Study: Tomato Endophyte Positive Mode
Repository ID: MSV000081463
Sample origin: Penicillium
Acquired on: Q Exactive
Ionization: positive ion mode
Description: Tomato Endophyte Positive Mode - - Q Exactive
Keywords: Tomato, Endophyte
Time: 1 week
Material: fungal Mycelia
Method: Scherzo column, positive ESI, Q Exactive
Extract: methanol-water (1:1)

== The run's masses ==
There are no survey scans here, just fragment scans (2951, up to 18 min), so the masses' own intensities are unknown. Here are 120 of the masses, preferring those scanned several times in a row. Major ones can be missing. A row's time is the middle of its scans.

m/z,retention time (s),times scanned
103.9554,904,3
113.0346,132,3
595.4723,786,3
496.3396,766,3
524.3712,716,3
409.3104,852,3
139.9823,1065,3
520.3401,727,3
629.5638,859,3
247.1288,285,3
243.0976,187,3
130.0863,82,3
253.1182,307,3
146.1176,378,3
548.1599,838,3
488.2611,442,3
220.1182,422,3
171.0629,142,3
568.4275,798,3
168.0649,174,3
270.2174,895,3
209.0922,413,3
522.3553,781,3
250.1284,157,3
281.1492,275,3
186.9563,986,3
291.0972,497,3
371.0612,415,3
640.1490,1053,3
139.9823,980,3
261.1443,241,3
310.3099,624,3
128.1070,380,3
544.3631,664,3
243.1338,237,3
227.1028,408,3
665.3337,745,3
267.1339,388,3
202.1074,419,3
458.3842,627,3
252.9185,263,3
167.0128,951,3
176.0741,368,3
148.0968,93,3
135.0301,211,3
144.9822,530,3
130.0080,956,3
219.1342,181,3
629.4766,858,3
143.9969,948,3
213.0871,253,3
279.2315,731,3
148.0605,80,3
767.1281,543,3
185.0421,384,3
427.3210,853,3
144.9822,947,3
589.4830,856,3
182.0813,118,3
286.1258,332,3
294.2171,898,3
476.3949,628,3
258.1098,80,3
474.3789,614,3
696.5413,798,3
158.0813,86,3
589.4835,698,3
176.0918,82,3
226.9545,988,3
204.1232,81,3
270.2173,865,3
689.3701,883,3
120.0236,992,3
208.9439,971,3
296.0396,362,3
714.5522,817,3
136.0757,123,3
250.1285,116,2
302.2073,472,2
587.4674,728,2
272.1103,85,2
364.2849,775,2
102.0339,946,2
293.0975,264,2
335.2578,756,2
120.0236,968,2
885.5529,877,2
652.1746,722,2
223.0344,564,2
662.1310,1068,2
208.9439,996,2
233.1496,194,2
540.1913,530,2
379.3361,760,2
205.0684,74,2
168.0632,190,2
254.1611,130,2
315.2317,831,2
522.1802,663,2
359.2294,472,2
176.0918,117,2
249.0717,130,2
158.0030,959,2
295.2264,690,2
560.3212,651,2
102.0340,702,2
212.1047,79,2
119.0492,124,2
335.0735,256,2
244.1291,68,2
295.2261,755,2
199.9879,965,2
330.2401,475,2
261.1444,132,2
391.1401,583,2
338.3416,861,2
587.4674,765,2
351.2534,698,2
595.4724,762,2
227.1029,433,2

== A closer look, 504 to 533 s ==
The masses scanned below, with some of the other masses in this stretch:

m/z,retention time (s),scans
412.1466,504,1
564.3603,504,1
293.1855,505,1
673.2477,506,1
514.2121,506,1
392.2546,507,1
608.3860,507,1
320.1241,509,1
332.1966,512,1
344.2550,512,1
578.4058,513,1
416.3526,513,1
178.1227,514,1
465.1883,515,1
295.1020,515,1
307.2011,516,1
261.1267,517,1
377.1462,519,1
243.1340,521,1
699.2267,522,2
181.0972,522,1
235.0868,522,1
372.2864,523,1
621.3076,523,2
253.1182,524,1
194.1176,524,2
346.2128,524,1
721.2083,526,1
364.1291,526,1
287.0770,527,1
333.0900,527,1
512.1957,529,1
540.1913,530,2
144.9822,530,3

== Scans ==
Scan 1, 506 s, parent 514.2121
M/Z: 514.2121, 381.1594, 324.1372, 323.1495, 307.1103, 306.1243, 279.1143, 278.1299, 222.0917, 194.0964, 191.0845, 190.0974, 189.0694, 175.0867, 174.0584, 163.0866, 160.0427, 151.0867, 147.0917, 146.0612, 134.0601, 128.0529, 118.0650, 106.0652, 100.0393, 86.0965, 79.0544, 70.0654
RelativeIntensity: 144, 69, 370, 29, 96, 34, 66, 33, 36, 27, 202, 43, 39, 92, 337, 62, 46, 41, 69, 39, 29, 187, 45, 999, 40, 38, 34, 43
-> Ion C25H32N5O5S+, likely [M+H]+ of C25H31N5O5S; structure open.
Structure candidates for C25H31N5O5S [M+H]+, most likely first:
CC1(C)SC(CNC(=O)C(NC(=O)CNC(=O)C(N)c2ccccc2)c2ccccc2)NC1C(=O)O (in silico) (0.11)
none of these (0.89)
Peaks:
m/z 70.0654 C4H8N+
m/z 100.0393 C4H6NO2+
m/z 106.0652 C7H8N+
m/z 118.0650 C8H8N+
m/z 128.0529 C6H10NS+
m/z 147.0917 C9H11N2+
m/z 151.0867 C8H11N2O+
m/z 160.0427 C6H10NO2S+
m/z 163.0866 C9H11N2O+
m/z 174.0584 C7H12NO2S+
m/z 175.0867 C10H11N2O+
m/z 190.0974 C10H12N3O+
m/z 191.0845 C7H15N2O2S+
m/z 324.1372 C15H22N3O3S+ (loss of C10H10N2O2)
m/z 381.1594 C17H25N4O4S+ (loss of C8H7NO)
m/z 514.2121 C25H32N5O5S+ (precursor)

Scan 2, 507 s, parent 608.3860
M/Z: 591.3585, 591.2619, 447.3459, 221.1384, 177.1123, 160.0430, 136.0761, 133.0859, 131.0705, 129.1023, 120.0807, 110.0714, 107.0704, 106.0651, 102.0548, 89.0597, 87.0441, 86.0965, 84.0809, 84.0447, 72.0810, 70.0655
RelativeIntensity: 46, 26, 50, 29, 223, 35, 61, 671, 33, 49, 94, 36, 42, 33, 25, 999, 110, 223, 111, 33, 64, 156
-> Composition C26H58NO14+; not identified further. Class: Organooxygen compounds.
Peaks:
m/z 87.0441 C4H7O2+
m/z 89.0597 C4H9O2+
m/z 107.0704 C4H11O3+
m/z 133.0859 C6H13O3+
m/z 177.1123 C8H17O4+
m/z 591.3585 C26H55O14+ (loss of NH3)

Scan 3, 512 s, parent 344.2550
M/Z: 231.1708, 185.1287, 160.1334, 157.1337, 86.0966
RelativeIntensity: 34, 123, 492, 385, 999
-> Ion C17H34N3O4+, likely [M+H]+ of C17H33N3O4; structure open. Class: Polypeptides.
Peaks:
m/z 86.0966 C5H12N+
m/z 157.1337 C8H17N2O+ (loss of C9H17NO3)
m/z 160.1334 C8H18NO2+ (loss of C9H16N2O2)
m/z 185.1287 C9H17N2O2+ (loss of C8H17NO2)

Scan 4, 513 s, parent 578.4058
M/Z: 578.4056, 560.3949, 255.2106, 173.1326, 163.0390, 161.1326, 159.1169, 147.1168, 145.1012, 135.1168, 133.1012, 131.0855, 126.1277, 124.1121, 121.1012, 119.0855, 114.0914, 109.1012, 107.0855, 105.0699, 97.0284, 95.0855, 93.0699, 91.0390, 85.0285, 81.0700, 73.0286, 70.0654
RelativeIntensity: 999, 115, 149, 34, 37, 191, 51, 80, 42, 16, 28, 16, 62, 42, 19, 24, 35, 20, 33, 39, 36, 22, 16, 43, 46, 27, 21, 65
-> Composition C33H56NO7+; not identified further. Class: Steroids and steroid derivatives.
Peaks:
m/z 70.0654 C4H8N+
m/z 73.0286 C3H5O2+
m/z 81.0700 C6H9+
m/z 85.0285 C4H5O2+
m/z 91.0390 C3H7O3+
m/z 93.0699 C7H9+
m/z 95.0855 C7H11+
m/z 97.0284 C5H5O2+
m/z 105.0699 C8H9+
m/z 107.0855 C8H11+
m/z 109.1012 C8H13+
m/z 114.0914 C6H12NO+
m/z 119.0855 C9H11+
m/z 121.1012 C9H13+
m/z 124.1121 C8H14N+
m/z 126.1277 C8H16N+
m/z 131.0855 C10H11+
m/z 133.1012 C10H13+
m/z 135.1168 C10H15+
m/z 145.1012 C11H13+
m/z 147.1168 C11H15+
m/z 159.1169 C12H15+
m/z 161.1326 C12H17+
m/z 163.0390 C9H7O3+
m/z 173.1326 C13H17+
m/z 255.2106 C19H27+
m/z 560.3949 C33H54NO6+ (loss of H2O)
m/z 578.4056 C33H56NO7+ (precursor)

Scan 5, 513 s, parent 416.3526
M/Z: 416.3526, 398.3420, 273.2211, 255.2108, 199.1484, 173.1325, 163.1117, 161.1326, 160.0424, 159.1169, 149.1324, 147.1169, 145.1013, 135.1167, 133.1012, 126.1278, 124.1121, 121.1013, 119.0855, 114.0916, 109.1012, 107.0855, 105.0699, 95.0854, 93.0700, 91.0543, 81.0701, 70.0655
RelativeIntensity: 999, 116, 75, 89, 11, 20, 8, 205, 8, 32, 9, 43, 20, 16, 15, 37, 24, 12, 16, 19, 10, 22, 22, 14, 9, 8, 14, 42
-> [M+H]+, C27H45NO2, CC1CCC2(NC1)OC1CC3C4CCC5CC(O)CCC5(C)C4CCC3(C)C1C2C, Tomatidine [level 2] Stereochemistry is not determined. (Steroids and steroid derivatives).
Peaks:
m/z 70.0655 C4H8N+
m/z 81.0701 C6H9+
m/z 91.0543 C7H7+
m/z 93.0700 C7H9+
m/z 95.0854 C7H11+
m/z 105.0699 C8H9+
m/z 107.0855 C8H11+
m/z 109.1012 C8H13+
m/z 114.0916 C6H12NO+
m/z 119.0855 C9H11+
m/z 121.1013 C9H13+
m/z 124.1121 C8H14N+
m/z 126.1278 C8H16N+
m/z 133.1012 C10H13+
m/z 135.1167 C10H15+
m/z 145.1013 C11H13+
m/z 147.1169 C11H15+
m/z 149.1324 C11H17+
m/z 159.1169 C12H15+
m/z 161.1326 C12H17+
m/z 163.1117 C11H15O+
m/z 173.1325 C13H17+
m/z 199.1484 C15H19+
m/z 255.2108 C19H27+ (loss of C8H19NO2)
m/z 273.2211 C19H29O+ (loss of C8H17NO)
m/z 398.3420 C27H44NO+ (loss of H2O)
m/z 416.3526 C27H46NO2+ (precursor)

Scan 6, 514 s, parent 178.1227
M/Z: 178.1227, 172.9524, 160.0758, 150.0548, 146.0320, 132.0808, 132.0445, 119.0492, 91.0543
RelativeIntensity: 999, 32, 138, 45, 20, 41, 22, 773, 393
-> Composition C11H16NO+; not identified further.
Peaks:
m/z 91.0543 C7H7+ (loss of C4H9NO)
m/z 119.0492 C8H7O+ (loss of C3H9N)
m/z 132.0808 C9H10N+ (loss of C2H6O)
m/z 178.1227 C11H16NO+ (precursor)

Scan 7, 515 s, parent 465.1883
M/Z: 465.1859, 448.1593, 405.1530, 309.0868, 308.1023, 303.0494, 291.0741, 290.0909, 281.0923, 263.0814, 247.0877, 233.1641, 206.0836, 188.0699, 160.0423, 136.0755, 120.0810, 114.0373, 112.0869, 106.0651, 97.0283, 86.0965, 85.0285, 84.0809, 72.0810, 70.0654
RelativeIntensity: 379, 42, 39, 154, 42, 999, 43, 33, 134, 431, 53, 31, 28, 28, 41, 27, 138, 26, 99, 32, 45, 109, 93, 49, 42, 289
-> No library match. Formula: undetermined. By mass alone: 120.0810 C8H10N+, 112.0869 C5H10N3+, 86.0965 C5H12N+, 85.0285 C4H5O2+, 70.0654 C4H8N+. Commonly read as 70.0654 (proline immonium), though other structures fit.

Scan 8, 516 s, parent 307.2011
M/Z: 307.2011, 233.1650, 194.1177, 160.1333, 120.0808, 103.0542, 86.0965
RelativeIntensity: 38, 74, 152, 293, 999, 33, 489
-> Ion C17H27N2O3+, likely [M+H]+ of C17H26N2O3; structure open. Class: Carboxylic acids and derivatives.
Structure candidates for C17H26N2O3 [M+H]+, most likely first:
CCOC(=O)C(CC(C)C)NC(=O)C(N)Cc1ccccc1 (in silico) (0.20)
none of these (0.80)
Peaks:
m/z 86.0965 C5H12N+
m/z 120.0808 C8H10N+ (loss of C9H17NO3)
m/z 160.1333 C8H18NO2+ (loss of C9H9NO)
m/z 194.1177 C11H16NO2+ (loss of C6H11NO)
m/z 233.1650 C14H21N2O+ (loss of C3H6O2)
m/z 307.2011 C17H27N2O3+ (precursor)

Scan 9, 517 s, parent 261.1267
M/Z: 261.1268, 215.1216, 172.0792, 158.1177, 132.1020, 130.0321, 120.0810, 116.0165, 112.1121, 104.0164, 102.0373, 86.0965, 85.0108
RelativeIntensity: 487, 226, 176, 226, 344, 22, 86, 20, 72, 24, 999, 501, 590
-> Ion C11H21N2O3S+, likely [M+H]+ of C11H20N2O3S; structure open. Class: Carboxylic acids and derivatives.
Peaks:
m/z 85.0108 C4H5S+ (loss of C7H16N2O3)
m/z 86.0965 C5H12N+ (loss of C6H9NO3S)
m/z 102.0373 C4H8NS+ (loss of C7H13NO3)
m/z 112.1121 C7H14N+ (loss of C4H7NO3S)
m/z 120.0810 C8H10N+
m/z 132.1020 C6H14NO2+ (loss of C5H7NOS)
m/z 158.1177 C8H16NO2+ (loss of C3H5NOS)
m/z 172.0792 C8H14NOS+ (loss of C3H7NO2)
m/z 215.1216 C10H19N2OS+ (loss of CH2O2)
m/z 261.1268 C11H21N2O3S+ (precursor)

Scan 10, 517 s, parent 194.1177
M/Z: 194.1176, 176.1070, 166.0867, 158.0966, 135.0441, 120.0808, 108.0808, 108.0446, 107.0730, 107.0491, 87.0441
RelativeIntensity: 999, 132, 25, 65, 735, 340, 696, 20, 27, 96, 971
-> Composition C11H16NO2+; not identified further.
Peaks:
m/z 87.0441 C4H7O2+ (loss of C7H9N)
m/z 107.0491 C7H7O+ (loss of C4H9NO)
m/z 108.0808 C7H10N+ (loss of C4H6O2)
m/z 120.0808 C8H10N+ (loss of C3H6O2)
m/z 135.0441 C8H7O2+ (loss of C3H9N)
m/z 158.0966 C11H12N+ (loss of 2 H2O)
m/z 176.1070 C11H14NO+ (loss of H2O)
m/z 194.1176 C11H16NO2+ (precursor)

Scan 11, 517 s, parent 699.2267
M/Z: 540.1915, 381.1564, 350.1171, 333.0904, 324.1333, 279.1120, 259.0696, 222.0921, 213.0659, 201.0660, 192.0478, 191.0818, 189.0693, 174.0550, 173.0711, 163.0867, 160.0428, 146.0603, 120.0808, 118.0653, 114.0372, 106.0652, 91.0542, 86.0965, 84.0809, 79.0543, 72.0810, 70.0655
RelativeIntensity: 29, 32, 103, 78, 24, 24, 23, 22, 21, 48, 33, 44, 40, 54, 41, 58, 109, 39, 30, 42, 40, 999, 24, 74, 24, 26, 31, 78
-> Composition C32H39N6O8S2+; not identified further.
Peaks:
m/z 70.0655 C4H8N+
m/z 86.0965 C5H12N+
m/z 106.0652 C7H8N+
m/z 118.0653 C8H8N+
m/z 160.0428 C6H10NO2S+
m/z 163.0867 C9H11N2O+
m/z 173.0711 C10H9N2O+
m/z 174.0550 C10H8NO2+
m/z 191.0818 C10H11N2O2+

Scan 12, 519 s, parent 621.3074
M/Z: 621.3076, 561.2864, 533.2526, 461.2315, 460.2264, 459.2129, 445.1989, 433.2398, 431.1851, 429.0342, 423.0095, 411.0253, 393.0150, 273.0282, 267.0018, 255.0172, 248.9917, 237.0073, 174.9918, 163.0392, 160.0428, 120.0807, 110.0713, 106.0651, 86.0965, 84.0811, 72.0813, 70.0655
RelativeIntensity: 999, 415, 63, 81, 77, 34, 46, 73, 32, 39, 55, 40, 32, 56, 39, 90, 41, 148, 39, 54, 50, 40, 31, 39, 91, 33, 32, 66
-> Ion formula probably C37H41N4O5+. This scan alone may not settle the call.
Structure candidates for C37H40N4O5 [M+H]+, most likely first:
C=Cc1c(C)c2cc3nc(c4c5[nH]c(cc6nc(cc1[nH]2)C(C)=C6CC)c(C)c5C(=C)C4(O)C(=O)OC)C(CCC(=O)OCC)C3 (0.14)
none of these (0.86)
Peaks:
m/z 70.0655 C4H8N+
m/z 72.0813 C4H10N+
m/z 84.0811 C5H10N+
m/z 86.0965 C5H12N+
m/z 106.0651 C7H8N+
m/z 110.0713 C5H8N3+
m/z 120.0807 C8H10N+
m/z 163.0392 C9H7O3+
m/z 431.1851 C27H27O5+ (loss of C10H14N4)
m/z 433.2398 C29H29N4+ (loss of C8H12O5)
m/z 445.1989 C26H27N3O4+•
m/z 460.2264 C32H30NO2+ (loss of C5H11N3O3)
m/z 461.2315 C29H33O5+ (loss of C8H8N4)
m/z 561.2864 C35H37N4O3+ (loss of C2H4O2)
m/z 621.3076 C37H41N4O5+ (precursor)

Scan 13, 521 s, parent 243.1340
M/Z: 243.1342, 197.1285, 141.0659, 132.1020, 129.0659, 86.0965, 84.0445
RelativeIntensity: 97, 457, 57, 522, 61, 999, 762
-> Ion C11H19N2O4+, likely [M+H]+ of C11H18N2O4; structure open. Class: Carboxylic acids and derivatives.
Structure candidates for C11H18N2O4 [M+H]+, most likely first:
3-(5-butan-2-yl-3,6-dioxopiperazin-2-yl)propanoic acid, CCC(C)C1NC(=O)C(CCC(=O)O)NC1=O (0.04)
PyroglutamylIsoleucine, CCC(C)C(NC(=O)C1CCC(=O)N1)C(=O)O (0.04)
Pyroglutamylleucine, CC(C)CC(NC(=O)C1CCC(=O)N1)C(=O)O (0.04)
none of these (0.88)
Peaks:
m/z 84.0445 C4H6NO+ (loss of C7H13NO3)
m/z 86.0965 C5H12N+ (loss of C6H7NO4)
m/z 129.0659 C5H9N2O2+ (loss of C6H10O2)
m/z 132.1020 C6H14NO2+ (loss of C5H5NO2)
m/z 141.0659 C6H9N2O2+ (loss of C5H10O2)
m/z 197.1285 C10H17N2O2+ (loss of CH2O2)
m/z 243.1342 C11H19N2O4+ (precursor)

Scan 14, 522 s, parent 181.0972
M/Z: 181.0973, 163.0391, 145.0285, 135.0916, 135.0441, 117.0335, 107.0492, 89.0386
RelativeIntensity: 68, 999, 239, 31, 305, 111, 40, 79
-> Composition C9H13N2O2+; not identified further. This scan alone may not settle the call. Some main peaks are unassigned, so the spectrum may be mixed.

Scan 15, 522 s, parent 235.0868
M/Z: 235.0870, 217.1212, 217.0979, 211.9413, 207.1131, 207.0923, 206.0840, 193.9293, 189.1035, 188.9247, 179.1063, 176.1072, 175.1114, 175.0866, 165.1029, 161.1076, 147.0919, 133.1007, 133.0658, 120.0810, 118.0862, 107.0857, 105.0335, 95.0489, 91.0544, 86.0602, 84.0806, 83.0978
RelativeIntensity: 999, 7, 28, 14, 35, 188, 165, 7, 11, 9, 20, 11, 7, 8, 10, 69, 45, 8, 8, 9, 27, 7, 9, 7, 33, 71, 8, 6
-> Ion formula probably C15H11N2O+.
Peaks:
m/z 91.0544 C7H7+ (loss of C8H4N2O)
m/z 105.0335 C7H5O+ (loss of C8H6N2)
m/z 206.0840 C14H10N2+•
m/z 207.0923 C14H11N2+ (loss of CO)
m/z 235.0870 C15H11N2O+ (precursor)

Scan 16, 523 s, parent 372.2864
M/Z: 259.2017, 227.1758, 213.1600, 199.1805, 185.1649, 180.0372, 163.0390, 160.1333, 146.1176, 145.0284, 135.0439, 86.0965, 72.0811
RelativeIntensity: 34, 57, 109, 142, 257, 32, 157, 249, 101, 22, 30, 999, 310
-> Ion C19H38N3O4+, likely [M+H]+ of C19H37N3O4; structure open. Class: Polypeptides.
Peaks:
m/z 72.0811 C4H10N+
m/z 86.0965 C5H12N+
m/z 146.1176 C7H16NO2+
m/z 160.1333 C8H18NO2+
m/z 163.0390 C9H7O3+
m/z 185.1649 C10H21N2O+ (loss of C9H17NO3)
m/z 199.1805 C11H23N2O+ (loss of C8H15NO3)
m/z 213.1600 C11H21N2O2+ (loss of C8H17NO2)
m/z 227.1758 C12H23N2O2+ (loss of C7H15NO2)

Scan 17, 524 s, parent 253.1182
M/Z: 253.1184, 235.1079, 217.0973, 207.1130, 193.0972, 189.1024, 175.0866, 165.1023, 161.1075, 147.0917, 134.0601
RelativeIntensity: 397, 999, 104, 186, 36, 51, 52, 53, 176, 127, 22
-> Ion C12H17N2O4+, likely [M+H]+ of C12H16N2O4; structure open. Class: Diazines.
Structure candidates for C12H16N2O4 [M+H]+, most likely first:
3-ethyl-2,5-pyrazinedipropanoic acid, CCc1nc(CCC(=O)O)cnc1CCC(=O)O (0.43)
Cc1nc(CCC(=O)O)c(C)nc1CCC(=O)O (0.11)
O=C(O)CCCc1cnc(CCCC(=O)O)cn1 (in silico) (0.03)
none of these (0.43)
Peaks:
m/z 147.0917 C9H11N2+ (loss of C3H6O4)
m/z 161.1075 C10H13N2+ (loss of C2H4O4)
m/z 165.1023 C9H13N2O+ (loss of C3H4O3)
m/z 175.0866 C10H11N2O+ (loss of C2H6O3)
m/z 189.1024 C11H13N2O+ (loss of CH2O2 + H2O)
m/z 207.1130 C11H15N2O2+ (loss of CH2O2)
m/z 217.0973 C12H13N2O2+ (loss of 2 H2O)
m/z 235.1079 C12H15N2O3+ (loss of H2O)
m/z 253.1184 C12H17N2O4+ (precursor)

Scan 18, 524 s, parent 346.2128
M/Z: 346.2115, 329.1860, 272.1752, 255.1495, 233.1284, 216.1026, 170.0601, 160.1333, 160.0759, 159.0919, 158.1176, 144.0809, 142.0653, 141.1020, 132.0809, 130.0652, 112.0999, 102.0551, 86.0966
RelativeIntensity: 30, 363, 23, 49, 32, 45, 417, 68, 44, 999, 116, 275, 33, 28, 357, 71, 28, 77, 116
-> [M+H]+ of C19H27N3O3; probably CCOC(=O)C(CC(C)C)NC(=O)C(N)Cc1c[nH]c2ccccc12 or a near isomer. Class: Carboxylic acids and derivatives.
Peaks:
m/z 86.0966 C5H12N+
m/z 102.0551 C4H8NO2+
m/z 130.0652 C9H8N+
m/z 132.0809 C9H10N+
m/z 144.0809 C10H10N+
m/z 158.1176 C8H16NO2+ (loss of C11H12N2O)
m/z 159.0919 C10H11N2+ (loss of C9H17NO3)
m/z 160.0759 C10H10NO+ (loss of C9H18N2O2)
m/z 160.1333 C8H18NO2+ (loss of C11H10N2O)
m/z 170.0601 C11H8NO+ (loss of C8H20N2O2)
m/z 216.1026 C13H14NO2+ (loss of C6H14N2O)
m/z 255.1495 C16H19N2O+ (loss of C3H9NO2)
m/z 329.1860 C19H25N2O3+ (loss of NH3)
m/z 346.2115 C19H28N3O3+ (precursor)

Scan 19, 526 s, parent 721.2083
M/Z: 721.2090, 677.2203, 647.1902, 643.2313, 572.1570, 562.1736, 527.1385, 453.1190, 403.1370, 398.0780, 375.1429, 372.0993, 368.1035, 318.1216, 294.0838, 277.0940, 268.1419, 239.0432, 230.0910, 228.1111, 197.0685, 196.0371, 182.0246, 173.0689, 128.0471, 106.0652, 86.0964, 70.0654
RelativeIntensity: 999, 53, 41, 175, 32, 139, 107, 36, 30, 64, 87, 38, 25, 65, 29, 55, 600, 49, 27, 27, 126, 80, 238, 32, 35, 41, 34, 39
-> [M+Na]+ of C32H38N6O8S2; probably CC1(C)SC(C(NC(=O)C(N)c2ccccc2)C(=O)NC(C(=O)NC2C(=O)N3C2SC(C)(C)C3C(=O)O)c2ccccc2)NC1C(=O)O or a near isomer. Class: Peptidomimetics.
Peaks:
m/z 70.0654 C4H8N+
m/z 86.0964 C5H12N+
m/z 106.0652 C7H8N+
m/z 128.0471 C7H7NNa+
m/z 173.0689 C8H10N2NaO+
m/z 196.0371 C10H7NNaO2+
m/z 197.0685 C10H10N2NaO+
m/z 228.1111 C11H15N3NaO+
m/z 268.1419 C14H19N3NaO+
m/z 643.2313 C31H36N6NaO6S+ (loss of CH2O2S)
m/z 647.1902 C29H32N6NaO8S+ (loss of C3H6S)
m/z 677.2203 C31H38N6NaO6S2+ (loss of CO2)
m/z 721.2090 C32H38N6NaO8S2+ (precursor)

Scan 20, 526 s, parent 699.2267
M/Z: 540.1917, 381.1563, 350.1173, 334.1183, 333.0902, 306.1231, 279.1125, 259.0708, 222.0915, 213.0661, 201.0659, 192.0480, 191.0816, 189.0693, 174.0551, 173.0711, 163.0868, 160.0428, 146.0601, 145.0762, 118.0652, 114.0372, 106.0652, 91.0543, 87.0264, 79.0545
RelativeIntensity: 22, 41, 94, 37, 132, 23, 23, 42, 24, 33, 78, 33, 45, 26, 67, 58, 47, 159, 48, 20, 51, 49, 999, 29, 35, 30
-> Elutes with scan 19, and the two masses fit one molecule, C32H38N6O8S2, as [M+Na]+ there and [M+H]+ here. The ion is then C32H39N6O8S2+.
Structure candidates, most likely first:
CC1(C)SC(C(NC(=O)C(N)c2ccccc2)C(=O)NC(C(=O)NC2C(=O)N3C2SC(C)(C)C3C(=O)O)c2ccccc2)NC1C(=O)O as [M+H]+ (0.47)
Ampicillin, CC1(C)SC2C(NC(=O)C(N)c3ccccc3)C(=O)N2C1C(=O)O as [2M+H]+ (0.20)
none of these (0.33)
Peaks:
m/z 106.0652 C7H8N+
m/z 114.0372 C5H8NS+
m/z 118.0652 C8H8N+
m/z 146.0601 C9H8NO+
m/z 160.0428 C6H10NO2S+
m/z 163.0868 C9H11N2O+
m/z 173.0711 C10H9N2O+
m/z 174.0551 C10H8NO2+
m/z 191.0816 C10H11N2O2+

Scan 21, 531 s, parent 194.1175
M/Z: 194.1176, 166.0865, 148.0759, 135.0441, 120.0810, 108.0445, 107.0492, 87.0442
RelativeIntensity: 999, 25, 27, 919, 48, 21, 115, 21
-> Composition C11H16NO2+; not identified further.
Peaks:
m/z 107.0492 C7H7O+ (loss of C4H9NO)
m/z 120.0810 C8H10N+ (loss of C3H6O2)
m/z 135.0441 C8H7O2+ (loss of C3H9N)
m/z 194.1176 C11H16NO2+ (precursor)

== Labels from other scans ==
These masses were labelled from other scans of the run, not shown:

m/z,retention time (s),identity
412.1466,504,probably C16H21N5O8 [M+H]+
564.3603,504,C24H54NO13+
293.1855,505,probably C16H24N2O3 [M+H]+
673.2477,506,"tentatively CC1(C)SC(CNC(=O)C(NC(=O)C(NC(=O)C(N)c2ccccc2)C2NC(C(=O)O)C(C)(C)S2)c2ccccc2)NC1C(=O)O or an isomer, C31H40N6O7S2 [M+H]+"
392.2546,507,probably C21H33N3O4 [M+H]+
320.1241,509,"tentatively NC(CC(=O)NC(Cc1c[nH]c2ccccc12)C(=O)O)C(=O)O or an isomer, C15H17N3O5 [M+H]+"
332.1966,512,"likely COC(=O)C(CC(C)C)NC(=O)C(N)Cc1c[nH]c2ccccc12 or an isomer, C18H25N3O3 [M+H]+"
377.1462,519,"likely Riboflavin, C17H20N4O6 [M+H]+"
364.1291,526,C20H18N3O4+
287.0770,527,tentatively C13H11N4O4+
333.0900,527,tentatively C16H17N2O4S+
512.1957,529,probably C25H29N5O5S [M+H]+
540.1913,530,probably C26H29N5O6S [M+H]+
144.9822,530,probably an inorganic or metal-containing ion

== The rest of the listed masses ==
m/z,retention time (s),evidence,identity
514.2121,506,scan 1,probably C25H31N5O5S [M+H]+
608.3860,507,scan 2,C26H58NO14+
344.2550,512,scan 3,probably C17H33N3O4 [M+H]+
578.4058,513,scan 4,C33H56NO7+
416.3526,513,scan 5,"putatively Tomatidine, C27H45NO2 [M+H]+"
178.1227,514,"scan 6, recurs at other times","C11H16NO+ (perhaps background, or a peak's tail)"
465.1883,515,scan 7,not assigned
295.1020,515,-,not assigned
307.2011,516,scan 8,probably C17H26N2O3 [M+H]+
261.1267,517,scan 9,probably C11H20N2O3S [M+H]+
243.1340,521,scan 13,probably C11H18N2O4 [M+H]+
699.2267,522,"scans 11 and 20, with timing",probably [M+H]+ of the molecule that gives 721.2083 (C32H38N6O8S2)
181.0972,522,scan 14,probably C9H13N2O2+ (the spectrum may be mixed)
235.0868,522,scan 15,tentatively C15H11N2O+
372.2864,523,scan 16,probably C19H37N3O4 [M+H]+
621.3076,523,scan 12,tentatively C37H41N4O5+
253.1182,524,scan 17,probably C12H16N2O4 [M+H]+
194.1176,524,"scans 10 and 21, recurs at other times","C11H16NO2+ (perhaps background, or a peak's tail)"
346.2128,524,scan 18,"likely CCOC(=O)C(CC(C)C)NC(=O)C(N)Cc1c[nH]c2ccccc12 or an isomer, C19H27N3O3 [M+H]+"
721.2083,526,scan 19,"likely CC1(C)SC(C(NC(=O)C(N)c2ccccc2)C(=O)NC(C(=O)NC2C(=O)N3C2SC(C)(C)C3C(=O)O)c2ccccc2)NC1C(=O)O or an isomer, C32H38N6O8S2 [M+Na]+"

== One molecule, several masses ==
- At 526 s, 2 masses probably come from one molecule, likely CC1(C)SC(C(NC(=O)C(N)c2ccccc2)C(=O)NC(C(=O)NC2C(=O)N3C2SC(C)(C)C3C(=O)O)c2ccccc2)NC1C(=O)O or an isomer (C32H38N6O8S2): 721.2083 [M+Na]+ and 699.2267 [M+H]+.